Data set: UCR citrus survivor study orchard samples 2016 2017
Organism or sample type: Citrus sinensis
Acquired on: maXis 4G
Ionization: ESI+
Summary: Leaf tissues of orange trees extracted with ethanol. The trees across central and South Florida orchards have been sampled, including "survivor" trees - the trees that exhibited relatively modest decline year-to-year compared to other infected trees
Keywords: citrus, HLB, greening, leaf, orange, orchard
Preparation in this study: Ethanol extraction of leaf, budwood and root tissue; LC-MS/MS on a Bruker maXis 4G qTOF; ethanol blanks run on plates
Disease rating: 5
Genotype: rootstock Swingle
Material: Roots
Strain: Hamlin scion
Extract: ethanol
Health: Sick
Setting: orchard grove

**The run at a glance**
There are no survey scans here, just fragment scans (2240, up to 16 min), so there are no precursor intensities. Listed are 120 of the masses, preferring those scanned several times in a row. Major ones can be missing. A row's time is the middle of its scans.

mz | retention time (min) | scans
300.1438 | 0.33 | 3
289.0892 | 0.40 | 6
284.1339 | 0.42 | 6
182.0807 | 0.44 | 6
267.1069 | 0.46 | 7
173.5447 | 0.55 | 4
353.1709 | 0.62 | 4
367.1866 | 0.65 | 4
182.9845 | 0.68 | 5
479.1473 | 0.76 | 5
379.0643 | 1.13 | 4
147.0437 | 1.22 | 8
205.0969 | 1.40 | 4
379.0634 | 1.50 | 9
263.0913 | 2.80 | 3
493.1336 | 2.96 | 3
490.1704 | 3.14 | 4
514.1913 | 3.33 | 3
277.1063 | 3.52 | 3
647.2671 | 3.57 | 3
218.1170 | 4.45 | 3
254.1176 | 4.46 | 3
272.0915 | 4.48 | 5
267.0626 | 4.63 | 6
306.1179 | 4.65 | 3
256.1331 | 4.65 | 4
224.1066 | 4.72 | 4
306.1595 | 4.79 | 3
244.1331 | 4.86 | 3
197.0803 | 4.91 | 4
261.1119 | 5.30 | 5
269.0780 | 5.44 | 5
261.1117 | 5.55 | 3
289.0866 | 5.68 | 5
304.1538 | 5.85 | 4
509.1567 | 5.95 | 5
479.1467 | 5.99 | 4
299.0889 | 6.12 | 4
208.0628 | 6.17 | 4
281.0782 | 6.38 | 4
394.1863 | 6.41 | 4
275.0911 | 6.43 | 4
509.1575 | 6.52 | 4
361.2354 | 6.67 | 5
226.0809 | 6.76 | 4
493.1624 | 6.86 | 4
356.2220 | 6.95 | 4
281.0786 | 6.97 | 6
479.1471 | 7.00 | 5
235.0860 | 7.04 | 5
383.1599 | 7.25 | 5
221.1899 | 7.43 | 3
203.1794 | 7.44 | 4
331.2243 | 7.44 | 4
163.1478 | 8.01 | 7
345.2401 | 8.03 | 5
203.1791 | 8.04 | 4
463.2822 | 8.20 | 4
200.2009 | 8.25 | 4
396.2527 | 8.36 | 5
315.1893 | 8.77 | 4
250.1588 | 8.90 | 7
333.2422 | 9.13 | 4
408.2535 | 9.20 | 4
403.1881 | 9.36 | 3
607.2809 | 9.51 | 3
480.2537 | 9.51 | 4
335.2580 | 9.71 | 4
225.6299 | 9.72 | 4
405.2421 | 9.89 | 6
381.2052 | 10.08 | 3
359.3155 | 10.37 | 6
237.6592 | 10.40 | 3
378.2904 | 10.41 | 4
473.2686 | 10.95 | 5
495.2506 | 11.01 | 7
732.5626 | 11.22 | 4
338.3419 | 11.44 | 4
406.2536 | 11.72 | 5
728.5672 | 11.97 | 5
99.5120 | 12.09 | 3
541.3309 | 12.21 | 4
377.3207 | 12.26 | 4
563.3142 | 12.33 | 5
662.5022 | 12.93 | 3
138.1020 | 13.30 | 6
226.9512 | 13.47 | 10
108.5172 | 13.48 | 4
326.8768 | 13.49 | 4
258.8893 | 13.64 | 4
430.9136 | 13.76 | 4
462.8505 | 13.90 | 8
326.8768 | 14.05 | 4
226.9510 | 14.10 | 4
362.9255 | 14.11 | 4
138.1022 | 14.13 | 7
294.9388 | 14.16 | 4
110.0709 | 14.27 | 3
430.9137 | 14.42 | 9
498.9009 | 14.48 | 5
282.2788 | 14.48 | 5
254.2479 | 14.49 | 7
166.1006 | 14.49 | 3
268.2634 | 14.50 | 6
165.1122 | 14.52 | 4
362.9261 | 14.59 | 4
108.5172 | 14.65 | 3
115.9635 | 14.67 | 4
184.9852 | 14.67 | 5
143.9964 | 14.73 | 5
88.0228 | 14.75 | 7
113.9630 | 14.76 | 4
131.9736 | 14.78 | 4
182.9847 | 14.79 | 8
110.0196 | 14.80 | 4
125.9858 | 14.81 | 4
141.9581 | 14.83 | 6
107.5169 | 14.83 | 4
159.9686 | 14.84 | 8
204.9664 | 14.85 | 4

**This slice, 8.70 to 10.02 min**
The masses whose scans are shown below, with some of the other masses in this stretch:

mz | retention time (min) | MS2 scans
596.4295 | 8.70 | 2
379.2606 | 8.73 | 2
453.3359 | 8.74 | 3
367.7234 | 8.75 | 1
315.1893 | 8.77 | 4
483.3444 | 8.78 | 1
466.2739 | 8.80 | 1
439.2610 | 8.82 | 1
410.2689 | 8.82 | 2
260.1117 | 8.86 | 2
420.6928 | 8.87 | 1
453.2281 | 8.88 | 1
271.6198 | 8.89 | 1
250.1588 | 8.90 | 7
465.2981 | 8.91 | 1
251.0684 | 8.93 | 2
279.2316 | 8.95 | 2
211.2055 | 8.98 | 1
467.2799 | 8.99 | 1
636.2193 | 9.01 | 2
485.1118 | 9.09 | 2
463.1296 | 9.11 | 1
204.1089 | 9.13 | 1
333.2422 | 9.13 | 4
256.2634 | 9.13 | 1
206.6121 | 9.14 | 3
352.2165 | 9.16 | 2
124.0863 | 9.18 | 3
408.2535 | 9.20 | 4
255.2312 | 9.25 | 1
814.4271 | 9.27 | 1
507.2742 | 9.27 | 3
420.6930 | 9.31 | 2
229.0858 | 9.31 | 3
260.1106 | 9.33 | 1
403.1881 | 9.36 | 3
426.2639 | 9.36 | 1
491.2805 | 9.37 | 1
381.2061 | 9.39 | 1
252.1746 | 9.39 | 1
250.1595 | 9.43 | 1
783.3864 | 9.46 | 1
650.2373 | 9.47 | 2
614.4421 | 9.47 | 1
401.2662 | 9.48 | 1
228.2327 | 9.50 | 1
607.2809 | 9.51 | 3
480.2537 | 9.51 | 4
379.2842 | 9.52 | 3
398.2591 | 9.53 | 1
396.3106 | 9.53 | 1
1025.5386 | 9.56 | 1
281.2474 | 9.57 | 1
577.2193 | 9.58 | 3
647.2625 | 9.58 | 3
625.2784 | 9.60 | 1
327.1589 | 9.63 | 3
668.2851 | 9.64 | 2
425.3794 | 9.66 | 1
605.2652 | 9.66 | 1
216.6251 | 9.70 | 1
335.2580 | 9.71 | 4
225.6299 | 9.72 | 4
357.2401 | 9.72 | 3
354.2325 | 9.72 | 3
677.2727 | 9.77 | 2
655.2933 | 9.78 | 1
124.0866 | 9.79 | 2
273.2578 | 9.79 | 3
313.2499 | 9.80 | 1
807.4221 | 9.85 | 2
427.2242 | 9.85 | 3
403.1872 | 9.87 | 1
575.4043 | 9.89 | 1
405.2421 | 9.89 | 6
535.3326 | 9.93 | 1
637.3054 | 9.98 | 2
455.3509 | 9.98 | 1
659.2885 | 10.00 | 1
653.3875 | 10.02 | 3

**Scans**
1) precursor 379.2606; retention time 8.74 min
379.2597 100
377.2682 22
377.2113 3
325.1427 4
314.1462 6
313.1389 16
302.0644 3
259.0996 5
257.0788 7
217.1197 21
Ion formula C24H36NaO2+; adduct and structure open. Another ion of the same compound would help confirm this.

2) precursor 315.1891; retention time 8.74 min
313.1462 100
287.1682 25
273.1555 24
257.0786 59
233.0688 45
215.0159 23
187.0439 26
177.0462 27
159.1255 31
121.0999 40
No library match. No confident formula.

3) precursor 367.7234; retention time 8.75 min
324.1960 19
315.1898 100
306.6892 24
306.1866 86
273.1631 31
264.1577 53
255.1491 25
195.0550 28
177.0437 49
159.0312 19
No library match. No confident formula.

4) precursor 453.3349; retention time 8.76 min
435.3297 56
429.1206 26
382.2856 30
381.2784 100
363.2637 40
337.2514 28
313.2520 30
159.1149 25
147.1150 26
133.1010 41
Tentative composition C30H45O3+.

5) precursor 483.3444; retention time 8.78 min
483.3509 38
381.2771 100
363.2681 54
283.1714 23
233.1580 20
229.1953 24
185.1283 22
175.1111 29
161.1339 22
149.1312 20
Ion formula C31H47O4+; adduct and structure open. This scan alone may not settle the call.

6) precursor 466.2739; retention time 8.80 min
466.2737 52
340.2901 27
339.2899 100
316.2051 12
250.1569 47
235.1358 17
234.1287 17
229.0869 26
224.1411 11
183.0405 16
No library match. Formula candidates: C24H40N3O4S+ 0.13.

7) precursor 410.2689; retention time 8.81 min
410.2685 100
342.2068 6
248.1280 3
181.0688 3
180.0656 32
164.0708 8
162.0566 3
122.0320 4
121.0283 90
Tentative composition C26H36NO3+. (p = 0.81).
Annotated peaks:
  410.2685 C26H36NO3+ precursor
  342.2068 C21H28NO3+ loss of C5H8
  180.0656 C9H10NO3+
  164.0708 C9H10NO2+
  121.0283 C7H5O2+

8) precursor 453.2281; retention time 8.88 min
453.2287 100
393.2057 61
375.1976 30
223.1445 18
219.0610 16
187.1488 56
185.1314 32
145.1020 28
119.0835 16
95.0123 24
Tentative composition C27H33O6+. (p = 0.57).
Annotated peaks:
  453.2287 C27H33O6+ precursor
  393.2057 C25H29O4+ loss of C2H4O2
  375.1976 C25H27O3+ loss of C2H6O3
  187.1488 C14H19+
  185.1314 C14H17+
  145.1020 C11H13+
  95.0123 C5H3O2+

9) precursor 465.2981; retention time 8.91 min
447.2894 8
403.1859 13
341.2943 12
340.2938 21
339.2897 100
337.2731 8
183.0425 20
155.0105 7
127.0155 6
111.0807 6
Ion C23H46O7P+, likely [M+H]+ of C23H45O7P; structure open. (p = 0.76).
Structure candidates for C23H45O7P [M+H]+, most likely first:
  0.38 CCCCCCCCC=CCCCCCCCC(=O)OCC(O)COP(=O)(O)OCC
  0.18 CCCCCCCCC=CCCCCCCCC(=O)OCC(O)COP(=O)(OC)OC
  0.44 none of these
Annotated peaks:
  447.2894 C23H44O6P+ loss of H2O
  339.2897 C21H39O3+ loss of C2H7O4P
  337.2731 C21H37O3+
  155.0105 C3H8O5P+
  127.0155 C2H8O4P+
  111.0807 C7H11O+

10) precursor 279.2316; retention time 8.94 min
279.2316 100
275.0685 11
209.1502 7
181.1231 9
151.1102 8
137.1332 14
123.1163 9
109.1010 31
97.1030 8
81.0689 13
Ion formula C18H31O2+; adduct and structure open.

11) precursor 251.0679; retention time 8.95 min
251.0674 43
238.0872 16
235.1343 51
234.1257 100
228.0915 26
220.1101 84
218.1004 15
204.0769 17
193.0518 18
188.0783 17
Ion formula C14H12NaO3+; adduct and structure open. Another ion of the same compound would help confirm this.

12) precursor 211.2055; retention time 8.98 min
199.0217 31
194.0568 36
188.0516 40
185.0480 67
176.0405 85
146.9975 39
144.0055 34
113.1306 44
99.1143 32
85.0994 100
Tentative composition C14H27O+. Some main peaks are unassigned, so the spectrum may be mixed.

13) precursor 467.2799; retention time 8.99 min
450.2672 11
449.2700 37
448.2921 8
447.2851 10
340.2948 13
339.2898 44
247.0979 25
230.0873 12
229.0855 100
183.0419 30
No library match. No confident formula. Losses from the precursor: H2O to 449.2700.

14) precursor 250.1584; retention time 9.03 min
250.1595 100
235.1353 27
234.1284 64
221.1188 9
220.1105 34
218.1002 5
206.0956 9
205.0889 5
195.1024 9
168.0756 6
Ion C18H20N+, likely [M+H]+ of C18H19N; structure open. (p = 0.78).
Annotated peaks:
  250.1595 C18H20N+ precursor
  234.1284 C17H16N+ loss of CH4
  220.1105 C16H14N+ loss of C2H6
  206.0956 C15H12N+ loss of C3H8

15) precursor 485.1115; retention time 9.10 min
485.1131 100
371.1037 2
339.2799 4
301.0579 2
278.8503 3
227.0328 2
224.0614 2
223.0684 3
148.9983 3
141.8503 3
Tentative composition C23H21F3N2NaO3S+. Another ion of the same compound would help confirm this.

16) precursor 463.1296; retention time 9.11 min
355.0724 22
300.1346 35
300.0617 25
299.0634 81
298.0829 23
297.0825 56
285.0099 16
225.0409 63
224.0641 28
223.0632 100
Reads as siloxane background ion. (p = 0.75)

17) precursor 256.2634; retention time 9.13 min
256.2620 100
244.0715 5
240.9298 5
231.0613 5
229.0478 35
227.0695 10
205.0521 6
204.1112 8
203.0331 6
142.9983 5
Tentative composition C16H34NO+.

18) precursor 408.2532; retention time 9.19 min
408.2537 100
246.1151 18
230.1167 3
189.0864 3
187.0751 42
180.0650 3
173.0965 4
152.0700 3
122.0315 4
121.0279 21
Tentative composition C26H34NO3+. This scan alone may not settle the call. (p = 0.80).
Annotated peaks:
  408.2537 C26H34NO3+ precursor
  230.1167 C14H16NO2+ loss of C12H18O
  187.0751 C12H11O2+
  180.0650 C9H10NO3+
  173.0965 C12H13O+
  152.0700 C8H10NO2+
  121.0279 C7H5O2+

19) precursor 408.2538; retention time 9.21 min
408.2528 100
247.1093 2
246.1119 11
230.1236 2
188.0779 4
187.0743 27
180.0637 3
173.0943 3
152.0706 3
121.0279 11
Tentative composition C26H34NO3+. This scan alone may not settle the call. (p = 0.80).
Annotated peaks:
  408.2528 C26H34NO3+ precursor
  247.1093 C18H15O+ loss of C8H19NO2
  246.1119 C14H16NO3+ loss of C12H18
  187.0743 C12H11O2+
  180.0637 C9H10NO3+
  173.0943 C12H13O+
  152.0706 C8H10NO2+
  121.0279 C7H5O2+

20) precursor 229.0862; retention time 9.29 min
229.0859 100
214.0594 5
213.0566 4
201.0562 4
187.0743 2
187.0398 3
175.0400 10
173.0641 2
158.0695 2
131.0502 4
Ion C14H13O3+, likely [M+H]+ of C14H12O3; structure open. This scan alone may not settle the call. (p = 0.80).
Structure candidates for C14H12O3 [M+H]+, most likely first:
  0.08 Seselin, CC1(C)C=Cc2c(ccc3ccc(=O)oc23)O1
  0.07 angenomalin, C=C(C)C1Cc2c(ccc3ccc(=O)oc23)O1
  0.85 none of these
Annotated peaks:
  229.0859 C14H13O3+ precursor
  187.0743 C12H11O2+ loss of C2H2O
  187.0398 C11H7O3+ loss of C3H6
  175.0400 C10H7O3+ loss of C4H6
  131.0502 C9H7O+ loss of C5H6O2

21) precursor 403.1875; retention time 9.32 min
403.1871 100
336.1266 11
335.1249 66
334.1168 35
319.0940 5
Ion C24H28NaO4+, likely [M+Na]+ of C24H28O4; structure open. (p = 0.98).
Structure candidates for C24H28O4 [M+Na]+, most likely first:
  0.26 Ponfolin, C=CC(C)(C)Oc1c2c(c(C(C)(C)C=C)c3oc(=O)ccc13)OC(C)(C)C=C2
  0.04 Clausarin, C=CC(C)(C)c1cc2c(O)c3c(c(C(C)(C)C=C)c2oc1=O)OC(C)(C)C=C3
  0.70 none of these
Annotated peaks:
  403.1871 C24H28NaO4+ precursor
  335.1249 C19H20NaO4+ loss of C5H8
  319.0940 C18H16NaO4+ loss of C6H12

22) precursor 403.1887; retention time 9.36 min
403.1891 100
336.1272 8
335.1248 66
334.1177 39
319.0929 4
Ion C24H28NaO4+, likely [M+Na]+ of C24H28O4; structure open. (p = 0.81). Class: Coumarins and derivatives. Another ion of the same compound would help confirm this.
Annotated peaks:
  403.1891 C24H28NaO4+ precursor
  335.1248 C19H20NaO4+ loss of C5H8
  319.0929 C18H16NaO4+ loss of C6H12

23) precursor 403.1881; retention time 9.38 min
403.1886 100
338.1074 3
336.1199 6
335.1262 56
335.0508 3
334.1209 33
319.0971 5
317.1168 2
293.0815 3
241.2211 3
Tentative composition C24H28NaO4+.

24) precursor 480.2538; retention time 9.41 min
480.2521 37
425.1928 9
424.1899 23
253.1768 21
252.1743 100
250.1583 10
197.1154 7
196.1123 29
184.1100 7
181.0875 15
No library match. Formula candidates: C20H38N3O10+ 0.12. Losses from the precursor: C4H8 to 424.1899.

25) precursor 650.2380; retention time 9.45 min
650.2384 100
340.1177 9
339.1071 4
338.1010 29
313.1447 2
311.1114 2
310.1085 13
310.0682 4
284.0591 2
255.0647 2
Ion C38H36NO9+, likely [M+H]+ of C38H35NO9; structure open. (p = 0.75).
Annotated peaks:
  650.2384 C38H36NO9+ precursor
  340.1177 C19H18NO5+
  338.1010 C19H16NO5+
  313.1447 C19H21O4+
  310.1085 C18H16NO4+
  255.0647 C15H11O4+

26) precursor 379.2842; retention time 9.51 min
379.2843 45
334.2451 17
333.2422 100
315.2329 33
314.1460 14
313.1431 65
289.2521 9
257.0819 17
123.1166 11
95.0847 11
Tentative composition C23H39O4+. (p = 0.64).
Annotated peaks:
  379.2843 C23H39O4+ precursor
  333.2422 C21H33O3+ loss of C2H6O
  315.2329 C21H31O2+
  289.2521 C20H33O+ loss of C3H6O3
  123.1166 C9H15+
  95.0847 C7H11+

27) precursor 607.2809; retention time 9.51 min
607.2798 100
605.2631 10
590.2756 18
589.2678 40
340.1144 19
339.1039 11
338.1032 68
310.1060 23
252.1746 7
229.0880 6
Tentative composition C37H39N2O6+. (p = 0.74).
Annotated peaks:
  607.2798 C37H39N2O6+ precursor
  589.2678 C37H37N2O5+ loss of H2O
  338.1032 C19H16NO5+
  310.1060 C18H16NO4+
  252.1746 C18H22N+

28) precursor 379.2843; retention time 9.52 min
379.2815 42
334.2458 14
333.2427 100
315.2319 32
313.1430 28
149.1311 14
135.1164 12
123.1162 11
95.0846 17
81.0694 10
Ion C23H39O4+, likely [M+H]+ of C23H38O4; structure open. (p = 0.80).
Annotated peaks:
  379.2815 C23H39O4+ precursor
  333.2427 C21H33O3+ loss of C2H6O
  315.2319 C21H31O2+
  149.1311 C11H17+
  135.1164 C10H15+
  123.1162 C9H15+
  95.0846 C7H11+
  81.0694 C6H9+

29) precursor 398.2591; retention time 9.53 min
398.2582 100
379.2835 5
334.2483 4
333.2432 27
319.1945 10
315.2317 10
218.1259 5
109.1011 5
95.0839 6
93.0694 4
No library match. No confident formula. Low-mass fragments fit 109.1011 C8H13+.

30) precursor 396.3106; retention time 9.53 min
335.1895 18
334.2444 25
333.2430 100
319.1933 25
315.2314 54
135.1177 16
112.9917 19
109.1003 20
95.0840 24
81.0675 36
Appears at about the same time as scan 28, and together they fit one molecule, C23H38O4, as [M+H]+ there and [M+NH4]+ here. The ion is then C23H42NO4+.
Annotated peaks:
  333.2430 C21H33O3+
  315.2314 C21H31O2+
  135.1177 C10H15+
  109.1003 C8H13+
  95.0840 C7H11+

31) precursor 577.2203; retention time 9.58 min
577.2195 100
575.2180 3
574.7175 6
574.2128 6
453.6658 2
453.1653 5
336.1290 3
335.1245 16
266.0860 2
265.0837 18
Ion C34H34NaO7+, likely [M+Na]+ of C34H34O7; structure open. (p = 0.92). Class: Coumarins and derivatives. This scan alone may not settle the call.
Structure candidates for C34H34O7 [M+Na]+, most likely first:
  0.11 C=CC(C)(C)c1c2c3c(c4ccc(=O)oc14)OC(C)(C=Cc1c(OC)ccc4ccc(=O)oc14)CC3CC(C)(C)O2
  0.06 C=CC(C)(C)c1c2c3c(c4ccc(=O)oc14)OC(C)(C=Cc1cc4ccc(=O)oc4cc1OC)CC3CC(C)(C)O2 (in silico)
  0.83 none of these

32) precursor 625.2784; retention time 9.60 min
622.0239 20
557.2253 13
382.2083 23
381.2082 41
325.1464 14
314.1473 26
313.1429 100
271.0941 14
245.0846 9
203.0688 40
Ion formula C38H41O8+; adduct and structure open. (p = 0.96). Class: Coumarins and derivatives. Another ion of the same compound would help confirm this.
Annotated peaks:
  381.2082 C24H29O4+
  313.1429 C19H21O4+
  271.0941 C16H15O4+
  203.0688 C12H11O3+

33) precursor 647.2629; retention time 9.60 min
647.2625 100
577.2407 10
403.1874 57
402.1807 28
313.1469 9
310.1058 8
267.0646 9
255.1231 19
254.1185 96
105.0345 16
Ion formula C38H40NaO8+; adduct and structure open. This scan alone may not settle the call.

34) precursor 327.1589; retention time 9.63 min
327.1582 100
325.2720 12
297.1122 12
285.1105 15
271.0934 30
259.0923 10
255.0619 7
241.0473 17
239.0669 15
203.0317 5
Ion formula C20H23O4+; adduct and structure open. This scan alone may not settle the call.

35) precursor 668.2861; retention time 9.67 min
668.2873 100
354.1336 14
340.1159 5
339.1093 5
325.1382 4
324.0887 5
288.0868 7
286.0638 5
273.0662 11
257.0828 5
Ion C39H42NO9+, likely [M+H]+ of C39H41NO9; structure open. This scan alone may not settle the call. (p = 0.85).
Structure candidates for C39H41NO9 [M+H]+, most likely first:
  0.15 C=CC(C)(C)c1cc2c(O)c3c(c(C(C)(C)C=C)c2oc1=O)OC(C)(C)CC3c1c(OC)cc(O)c2c(=O)c3ccc(O)c(OC)c3[nH]c12
  0.85 none of these
Annotated peaks:
  668.2873 C39H42NO9+ precursor
  354.1336 C20H20NO5+
  340.1159 C19H18NO5+
  324.0887 C18H14NO5+
  288.0868 C15H14NO5+

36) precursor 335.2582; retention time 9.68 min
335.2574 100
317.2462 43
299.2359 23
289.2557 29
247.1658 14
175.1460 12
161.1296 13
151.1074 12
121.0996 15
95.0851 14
Ion formula C21H35O3+; adduct and structure open.

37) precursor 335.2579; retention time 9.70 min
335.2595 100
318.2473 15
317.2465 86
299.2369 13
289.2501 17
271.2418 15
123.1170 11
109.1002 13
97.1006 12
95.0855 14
Ion formula C21H35O3+; adduct and structure open. (p = 0.99).
Annotated peaks:
  335.2595 C21H35O3+ precursor
  317.2465 C21H33O2+ loss of H2O
  299.2369 C21H31O+ loss of 2 H2O
  289.2501 C20H33O+ loss of CH2O2
  271.2418 C20H31+ loss of CH2O2 + H2O
  123.1170 C9H15+
  109.1002 C8H13+
  97.1006 C7H13+
  95.0855 C7H11+

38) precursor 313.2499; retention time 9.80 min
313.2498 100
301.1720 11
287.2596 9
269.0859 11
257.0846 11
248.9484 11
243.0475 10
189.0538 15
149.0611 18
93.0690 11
Tentative composition C20H34NaO+. Another ion of the same compound would help confirm this.

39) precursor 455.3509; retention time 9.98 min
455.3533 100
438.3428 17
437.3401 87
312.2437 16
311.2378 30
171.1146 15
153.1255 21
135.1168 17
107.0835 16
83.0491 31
Ion formula C30H47O3+; adduct and structure open. (p = 0.97).
Annotated peaks:
  455.3533 C30H47O3+ precursor
  437.3401 C30H45O2+ loss of H2O
  311.2378 C22H31O+ loss of C8H16O2
  135.1168 C10H15+
  83.0491 C5H7O+

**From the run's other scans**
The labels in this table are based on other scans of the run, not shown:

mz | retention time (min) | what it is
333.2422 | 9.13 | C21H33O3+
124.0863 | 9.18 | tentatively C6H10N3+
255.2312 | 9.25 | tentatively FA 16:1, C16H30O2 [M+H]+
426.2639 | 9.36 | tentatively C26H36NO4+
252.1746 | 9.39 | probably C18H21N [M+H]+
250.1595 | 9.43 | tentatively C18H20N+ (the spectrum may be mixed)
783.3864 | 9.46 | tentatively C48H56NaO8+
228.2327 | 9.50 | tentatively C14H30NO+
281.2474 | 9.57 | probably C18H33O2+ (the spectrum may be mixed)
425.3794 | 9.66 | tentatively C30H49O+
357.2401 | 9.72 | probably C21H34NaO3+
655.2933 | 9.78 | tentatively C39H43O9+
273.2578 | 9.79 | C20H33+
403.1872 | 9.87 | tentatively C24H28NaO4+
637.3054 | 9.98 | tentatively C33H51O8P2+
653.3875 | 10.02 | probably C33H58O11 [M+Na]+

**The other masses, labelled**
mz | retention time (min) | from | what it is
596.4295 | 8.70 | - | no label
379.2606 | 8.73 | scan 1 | probably C24H36NaO2+
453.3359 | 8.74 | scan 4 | tentatively C30H45O3+
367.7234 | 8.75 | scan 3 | no label
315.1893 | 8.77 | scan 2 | no label
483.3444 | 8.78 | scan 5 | probably C31H47O4+
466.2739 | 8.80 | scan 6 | no label
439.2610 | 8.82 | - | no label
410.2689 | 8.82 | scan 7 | tentatively C26H36NO3+
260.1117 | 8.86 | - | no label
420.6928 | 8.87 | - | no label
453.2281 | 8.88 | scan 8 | tentatively C27H33O6+
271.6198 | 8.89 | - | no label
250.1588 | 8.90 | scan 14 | probably C18H19N [M+H]+
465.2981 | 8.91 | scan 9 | probably C23H45O7P [M+H]+
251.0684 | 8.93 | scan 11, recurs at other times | probably C14H12NaO3+ (perhaps background, or a peak's tail)
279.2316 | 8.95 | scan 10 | probably C18H31O2+
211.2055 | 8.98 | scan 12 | tentatively C14H27O+ (the spectrum may be mixed)
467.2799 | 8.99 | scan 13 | no label
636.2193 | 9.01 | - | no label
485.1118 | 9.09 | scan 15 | tentatively C23H21F3N2NaO3S+
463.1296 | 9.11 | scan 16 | probably a siloxane background ion
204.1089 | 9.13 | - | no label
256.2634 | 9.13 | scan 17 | tentatively C16H34NO+
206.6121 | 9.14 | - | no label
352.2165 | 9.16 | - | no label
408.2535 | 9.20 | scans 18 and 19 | tentatively C26H34NO3+
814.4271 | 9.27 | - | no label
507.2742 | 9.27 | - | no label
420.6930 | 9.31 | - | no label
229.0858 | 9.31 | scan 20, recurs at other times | probably C14H12O3 [M+H]+ (perhaps background, or a peak's tail)
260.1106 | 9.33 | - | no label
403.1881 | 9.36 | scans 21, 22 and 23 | probably C24H28O4 [M+Na]+
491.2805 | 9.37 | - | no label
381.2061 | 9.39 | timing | probably [M+H]+ of the molecule that gives 403.1881 (C24H28O4)
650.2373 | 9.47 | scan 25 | probably C38H35NO9 [M+H]+
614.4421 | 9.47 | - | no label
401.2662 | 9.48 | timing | probably [M+Na]+ of the molecule that gives 379.2842 (C23H38O4)
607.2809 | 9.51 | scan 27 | tentatively C37H39N2O6+
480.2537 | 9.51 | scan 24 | no label
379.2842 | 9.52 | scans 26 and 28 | probably C23H38O4 [M+H]+
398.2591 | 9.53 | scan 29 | no label
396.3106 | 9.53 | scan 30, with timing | probably [M+NH4]+ of the molecule that gives 379.2842 (C23H38O4)
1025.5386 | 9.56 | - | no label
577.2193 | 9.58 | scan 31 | probably C34H34O7 [M+Na]+
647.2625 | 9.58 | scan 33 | probably C38H40NaO8+
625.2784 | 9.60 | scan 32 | probably C38H41O8+
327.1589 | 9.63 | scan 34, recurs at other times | probably C20H23O4+ (perhaps background, or a peak's tail)
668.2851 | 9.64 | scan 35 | probably C39H41NO9 [M+H]+
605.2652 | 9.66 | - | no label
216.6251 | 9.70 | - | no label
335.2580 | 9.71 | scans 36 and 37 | probably C21H35O3+
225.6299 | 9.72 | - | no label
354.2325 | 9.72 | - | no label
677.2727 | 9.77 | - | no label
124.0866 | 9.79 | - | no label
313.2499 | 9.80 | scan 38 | tentatively C20H34NaO+
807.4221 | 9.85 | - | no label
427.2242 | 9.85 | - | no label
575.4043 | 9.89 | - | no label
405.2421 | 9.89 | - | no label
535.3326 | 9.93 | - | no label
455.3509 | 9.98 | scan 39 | C30H47O3+
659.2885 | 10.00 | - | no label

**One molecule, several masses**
- At 9.36 min, 2 masses probably come from one molecule, C24H28O4: 403.1881 [M+Na]+ and 381.2061 [M+H]+.
- At 9.52 min, 3 masses probably come from one molecule, C23H38O4: 379.2842 [M+H]+, 401.2662 [M+Na]+ and 396.3106 [M+NH4]+.